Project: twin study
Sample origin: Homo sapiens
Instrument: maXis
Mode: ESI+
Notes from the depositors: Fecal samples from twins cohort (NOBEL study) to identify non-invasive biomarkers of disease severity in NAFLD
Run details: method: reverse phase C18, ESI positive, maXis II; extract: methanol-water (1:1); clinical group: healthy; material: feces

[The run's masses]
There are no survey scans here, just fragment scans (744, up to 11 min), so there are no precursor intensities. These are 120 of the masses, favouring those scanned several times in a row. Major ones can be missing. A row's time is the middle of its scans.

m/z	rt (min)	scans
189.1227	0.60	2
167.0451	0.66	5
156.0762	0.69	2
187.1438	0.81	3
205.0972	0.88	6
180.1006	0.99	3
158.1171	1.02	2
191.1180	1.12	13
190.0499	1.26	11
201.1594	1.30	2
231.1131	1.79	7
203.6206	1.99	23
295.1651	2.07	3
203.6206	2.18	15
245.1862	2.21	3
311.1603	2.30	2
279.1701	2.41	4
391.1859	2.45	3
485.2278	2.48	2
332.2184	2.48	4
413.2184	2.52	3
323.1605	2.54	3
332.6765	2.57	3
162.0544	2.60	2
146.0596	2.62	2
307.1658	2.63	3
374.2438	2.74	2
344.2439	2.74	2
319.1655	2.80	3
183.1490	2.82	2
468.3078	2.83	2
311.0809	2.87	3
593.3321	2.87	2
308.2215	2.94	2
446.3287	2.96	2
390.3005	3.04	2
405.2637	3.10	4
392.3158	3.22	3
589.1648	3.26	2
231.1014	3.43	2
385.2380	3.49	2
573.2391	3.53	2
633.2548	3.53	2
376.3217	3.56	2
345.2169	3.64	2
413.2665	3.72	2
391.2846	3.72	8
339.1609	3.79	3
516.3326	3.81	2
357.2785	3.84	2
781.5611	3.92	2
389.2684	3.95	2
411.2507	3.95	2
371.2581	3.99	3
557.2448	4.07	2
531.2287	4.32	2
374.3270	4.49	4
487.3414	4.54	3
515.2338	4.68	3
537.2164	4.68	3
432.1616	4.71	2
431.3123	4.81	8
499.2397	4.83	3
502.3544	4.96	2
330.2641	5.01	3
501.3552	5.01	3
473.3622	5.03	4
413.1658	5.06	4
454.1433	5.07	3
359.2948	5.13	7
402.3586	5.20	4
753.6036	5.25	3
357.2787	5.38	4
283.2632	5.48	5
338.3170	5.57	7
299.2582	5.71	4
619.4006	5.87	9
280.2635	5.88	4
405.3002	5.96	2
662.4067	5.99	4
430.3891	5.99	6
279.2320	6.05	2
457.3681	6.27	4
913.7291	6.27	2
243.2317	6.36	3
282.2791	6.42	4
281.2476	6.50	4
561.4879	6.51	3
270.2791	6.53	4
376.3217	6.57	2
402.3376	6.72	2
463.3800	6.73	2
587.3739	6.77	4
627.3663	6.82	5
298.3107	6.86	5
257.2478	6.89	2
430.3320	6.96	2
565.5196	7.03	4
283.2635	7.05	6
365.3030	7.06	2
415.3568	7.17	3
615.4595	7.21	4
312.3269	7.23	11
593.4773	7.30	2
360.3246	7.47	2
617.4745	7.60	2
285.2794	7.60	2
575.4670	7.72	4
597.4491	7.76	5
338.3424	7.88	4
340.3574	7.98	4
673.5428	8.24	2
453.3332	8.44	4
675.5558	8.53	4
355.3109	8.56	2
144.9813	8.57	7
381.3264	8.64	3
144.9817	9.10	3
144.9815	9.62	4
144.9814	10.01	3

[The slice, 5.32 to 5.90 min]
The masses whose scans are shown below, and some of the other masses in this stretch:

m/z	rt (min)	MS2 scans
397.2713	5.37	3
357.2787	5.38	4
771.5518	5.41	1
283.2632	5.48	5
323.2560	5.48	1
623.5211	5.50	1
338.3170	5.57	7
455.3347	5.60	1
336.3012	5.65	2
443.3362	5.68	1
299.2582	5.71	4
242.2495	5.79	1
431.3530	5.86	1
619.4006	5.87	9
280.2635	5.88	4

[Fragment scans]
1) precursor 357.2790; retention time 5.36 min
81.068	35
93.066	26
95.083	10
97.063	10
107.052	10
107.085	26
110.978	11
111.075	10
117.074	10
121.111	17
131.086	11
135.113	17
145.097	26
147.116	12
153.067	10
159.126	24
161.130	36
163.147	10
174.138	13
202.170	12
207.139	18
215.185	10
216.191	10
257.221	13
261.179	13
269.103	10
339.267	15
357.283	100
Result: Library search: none. Formula: undetermined. Losses from the precursor: H2O to 339.267. Fragments with one fitting formula: 147.116 C11H15+, 131.086 C10H11+, 107.085 C8H11+.

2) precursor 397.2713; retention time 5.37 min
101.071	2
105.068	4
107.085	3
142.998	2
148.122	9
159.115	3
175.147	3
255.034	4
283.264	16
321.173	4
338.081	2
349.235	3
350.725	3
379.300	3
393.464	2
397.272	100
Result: Ion formula C24H38NaO3+; adduct and structure open. This ion alone may not settle the call.
Peaks: 397.272: C24H38NaO3+ (precursor) | 283.264: C18H35O2+ | 175.147: C13H19+ | 107.085: C8H11+

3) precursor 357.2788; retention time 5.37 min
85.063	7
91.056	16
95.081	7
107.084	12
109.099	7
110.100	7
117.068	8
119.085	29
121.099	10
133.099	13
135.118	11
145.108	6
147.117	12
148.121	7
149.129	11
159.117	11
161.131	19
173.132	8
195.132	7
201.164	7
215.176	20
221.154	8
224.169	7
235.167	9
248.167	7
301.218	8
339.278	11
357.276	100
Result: Ion formula C24H37O2+; adduct and structure open. This scan alone may not settle the call.

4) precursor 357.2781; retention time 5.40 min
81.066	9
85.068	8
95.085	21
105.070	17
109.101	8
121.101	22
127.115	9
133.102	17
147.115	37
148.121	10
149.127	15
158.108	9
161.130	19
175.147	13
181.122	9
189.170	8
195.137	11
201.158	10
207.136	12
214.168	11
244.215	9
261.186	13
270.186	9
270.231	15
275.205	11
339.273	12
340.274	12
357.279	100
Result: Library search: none. Formula: undetermined. Fragments with one fitting formula: 121.101 C9H13+, 109.101 C8H13+, 105.070 C8H9+, 95.085 C7H11+.

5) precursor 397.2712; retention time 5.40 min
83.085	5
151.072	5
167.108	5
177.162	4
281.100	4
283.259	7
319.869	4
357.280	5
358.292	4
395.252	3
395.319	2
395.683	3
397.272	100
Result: Tentative composition C24H38NaO3+. This ion alone may not settle the call.

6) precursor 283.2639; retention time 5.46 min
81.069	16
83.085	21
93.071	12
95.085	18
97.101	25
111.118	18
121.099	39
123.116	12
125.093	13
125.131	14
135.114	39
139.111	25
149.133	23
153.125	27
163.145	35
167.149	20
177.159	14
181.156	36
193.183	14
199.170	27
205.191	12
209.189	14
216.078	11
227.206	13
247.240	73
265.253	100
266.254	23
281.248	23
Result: Ion formula C18H35O2+; adduct and structure open. This scan alone may not settle the call.

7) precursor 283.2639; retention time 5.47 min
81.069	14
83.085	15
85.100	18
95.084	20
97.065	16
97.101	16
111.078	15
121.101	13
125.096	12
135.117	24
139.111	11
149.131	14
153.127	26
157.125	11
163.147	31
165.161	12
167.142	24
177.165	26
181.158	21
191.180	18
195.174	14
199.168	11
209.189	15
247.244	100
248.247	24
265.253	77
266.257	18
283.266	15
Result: Ion formula C18H35O2+; adduct and structure open.
Peaks: 265.253: C18H33O+ (H2O lost) | 209.189: C14H25O+ (C4H10O lost) | 199.168: C12H23O2+ (C6H12 lost) | 195.174: C13H23O+ (C5H12O lost) | 181.158: C12H21O+ | 167.142: C11H19O+ | 153.127: C10H17O+ | 139.111: C9H15O+ | 135.117: C10H15+ | 125.096: C8H13O+ | 121.101: C9H13+ | 97.101: C7H13+ | 97.065: C6H9O+ | 85.100: C6H13+ | 83.085: C6H11+ | 81.069: C6H9+

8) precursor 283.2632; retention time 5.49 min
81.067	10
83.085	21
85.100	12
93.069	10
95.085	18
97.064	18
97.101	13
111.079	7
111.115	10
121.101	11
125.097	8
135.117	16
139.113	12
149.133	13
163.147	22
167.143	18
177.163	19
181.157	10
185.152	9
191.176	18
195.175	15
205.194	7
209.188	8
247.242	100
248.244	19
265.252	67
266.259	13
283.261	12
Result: Ion formula C18H35O2+; adduct and structure open.
Peaks: 283.261: C18H35O2+ (precursor) | 265.252: C18H33O+ (H2O lost) | 247.242: C18H31+ (2 H2O lost) | 205.194: C15H25+ | 185.152: C11H21O2+ (C7H14 lost) | 181.157: C12H21O+ | 167.143: C11H19O+ | 149.133: C11H17+ | 135.117: C10H15+ | 125.097: C8H13O+ | 121.101: C9H13+ | 111.079: C7H11O+ | 97.101: C7H13+ | 97.064: C6H9O+ | 95.085: C7H11+ | 93.069: C7H9+ | 85.100: C6H13+ | 83.085: C6H11+

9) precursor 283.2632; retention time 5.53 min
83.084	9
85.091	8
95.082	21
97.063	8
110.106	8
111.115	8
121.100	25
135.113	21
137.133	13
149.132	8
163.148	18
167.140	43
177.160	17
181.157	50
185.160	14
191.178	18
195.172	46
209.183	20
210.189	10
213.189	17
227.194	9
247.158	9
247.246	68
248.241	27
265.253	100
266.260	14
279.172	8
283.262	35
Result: Ion formula C18H35O2+; adduct and structure open. Much of the strong signal is not assigned to this ion.

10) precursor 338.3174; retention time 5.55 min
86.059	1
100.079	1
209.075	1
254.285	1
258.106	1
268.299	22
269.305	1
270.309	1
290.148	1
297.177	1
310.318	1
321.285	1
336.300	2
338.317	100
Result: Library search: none. Ranked ion formulas (unconfirmed): C20H40N3O+, score 0.21.

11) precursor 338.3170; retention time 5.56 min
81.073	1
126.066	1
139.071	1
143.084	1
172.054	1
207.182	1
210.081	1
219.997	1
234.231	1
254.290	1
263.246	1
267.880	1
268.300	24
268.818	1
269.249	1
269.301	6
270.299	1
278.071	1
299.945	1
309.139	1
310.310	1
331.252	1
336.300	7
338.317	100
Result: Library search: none. Ranked ion formulas (unconfirmed): C20H40N3O+, score 0.19.

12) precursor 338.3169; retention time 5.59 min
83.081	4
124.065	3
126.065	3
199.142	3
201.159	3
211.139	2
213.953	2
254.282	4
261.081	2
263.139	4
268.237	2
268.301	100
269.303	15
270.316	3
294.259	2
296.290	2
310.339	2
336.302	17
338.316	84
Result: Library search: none. Ranked ion formulas (unconfirmed): C20H40N3O+, score 0.31.

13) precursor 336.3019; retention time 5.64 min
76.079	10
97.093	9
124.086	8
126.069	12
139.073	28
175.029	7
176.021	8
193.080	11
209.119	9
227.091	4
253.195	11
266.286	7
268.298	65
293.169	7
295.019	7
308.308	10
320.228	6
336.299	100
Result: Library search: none. Ranked ion formulas (unconfirmed): C20H38N3O+, score 0.10.

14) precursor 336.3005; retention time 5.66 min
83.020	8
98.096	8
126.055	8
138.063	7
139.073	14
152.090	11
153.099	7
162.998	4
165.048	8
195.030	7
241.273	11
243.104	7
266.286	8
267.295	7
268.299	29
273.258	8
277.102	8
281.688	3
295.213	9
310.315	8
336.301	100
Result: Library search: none. Formula: undetermined. Fragments with one fitting formula: 126.055 C6H8NO2+, 98.096 C6H12N+.

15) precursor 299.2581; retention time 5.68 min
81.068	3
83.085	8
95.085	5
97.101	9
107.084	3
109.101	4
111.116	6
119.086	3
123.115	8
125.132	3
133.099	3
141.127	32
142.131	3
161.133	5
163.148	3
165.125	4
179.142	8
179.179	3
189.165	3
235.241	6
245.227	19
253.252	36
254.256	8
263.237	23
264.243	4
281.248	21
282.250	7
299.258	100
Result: Ion formula C18H35O3+; adduct and structure open. Likely class: Fatty Acyls.
Peaks: 299.258: C18H35O3+ (precursor) | 281.248: C18H33O2+ (H2O lost) | 263.237: C18H31O+ (2 H2O lost) | 253.252: C17H33O+ (CH2O2 lost) | 245.227: C18H29+ (3 H2O lost) | 235.241: C17H31+ (CH2O2 + H2O lost) | 179.179: C13H23+ | 163.148: C12H19+ | 161.133: C12H17+ | 141.127: C9H17O+ | 125.132: C9H17+ | 123.115: C9H15+ | 111.116: C8H15+ | 109.101: C8H13+ | 97.101: C7H13+ | 95.085: C7H11+ | 83.085: C6H11+

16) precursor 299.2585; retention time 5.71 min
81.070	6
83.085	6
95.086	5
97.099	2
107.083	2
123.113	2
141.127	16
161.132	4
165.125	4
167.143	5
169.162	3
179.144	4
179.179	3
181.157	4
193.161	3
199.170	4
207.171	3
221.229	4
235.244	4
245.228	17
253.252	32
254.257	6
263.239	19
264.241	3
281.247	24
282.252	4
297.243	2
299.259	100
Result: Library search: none. Formula: undetermined. Losses from the precursor: H2O to 281.247, CH2O2 to 253.252. Fragments with one fitting formula: 95.086 C7H11+, 83.085 C6H11+, 81.070 C6H9+.

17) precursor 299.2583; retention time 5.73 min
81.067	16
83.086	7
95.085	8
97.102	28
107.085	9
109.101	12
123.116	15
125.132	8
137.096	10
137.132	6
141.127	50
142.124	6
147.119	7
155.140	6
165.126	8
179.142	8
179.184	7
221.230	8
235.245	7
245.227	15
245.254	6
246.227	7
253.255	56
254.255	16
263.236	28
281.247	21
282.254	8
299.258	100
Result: C18H35O3+; most likely C18H34O3 as [M+H]+. No structure assigned.
Peaks: 299.258: C18H35O3+ (precursor) | 281.247: C18H33O2+ (H2O lost) | 263.236: C18H31O+ (2 H2O lost) | 141.127: C9H17O+ | 137.132: C10H17+ | 137.096: C9H13O+ | 125.132: C9H17+ | 123.116: C9H15+ | 109.101: C8H13+ | 107.085: C8H11+ | 97.102: C7H13+ | 95.085: C7H11+ | 83.086: C6H11+
Chance of each structure for C18H34O3 [M+H]+: 10-Oxooctadecanoic acid, CCCCCCCCC(=O)CCCCCCCCC(=O)O (0.26) | FA 18:1+1O, CCCCCCCCC1OC1CCCCCCCC(=O)O (0.05) | other (0.69)

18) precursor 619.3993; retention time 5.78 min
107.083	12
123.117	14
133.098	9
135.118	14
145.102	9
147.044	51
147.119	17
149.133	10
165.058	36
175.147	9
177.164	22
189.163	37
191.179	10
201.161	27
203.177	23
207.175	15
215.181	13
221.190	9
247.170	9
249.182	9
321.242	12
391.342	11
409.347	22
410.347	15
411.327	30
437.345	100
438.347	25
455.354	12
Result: Tentative composition C39H55O6+. This scan alone may not settle the call.

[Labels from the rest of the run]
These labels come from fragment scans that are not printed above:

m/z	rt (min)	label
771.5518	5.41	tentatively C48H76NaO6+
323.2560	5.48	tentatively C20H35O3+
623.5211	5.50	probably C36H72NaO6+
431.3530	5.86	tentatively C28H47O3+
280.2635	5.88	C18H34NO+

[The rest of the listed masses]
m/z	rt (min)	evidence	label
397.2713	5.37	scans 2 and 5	probably C24H38NaO3+
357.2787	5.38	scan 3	probably C24H37O2+
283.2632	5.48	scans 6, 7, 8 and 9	probably C18H35O2+
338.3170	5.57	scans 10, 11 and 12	no label
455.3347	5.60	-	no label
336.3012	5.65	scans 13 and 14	no label
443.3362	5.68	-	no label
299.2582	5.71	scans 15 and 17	probably C18H34O3 [M+H]+
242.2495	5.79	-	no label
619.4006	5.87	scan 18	tentatively C39H55O6+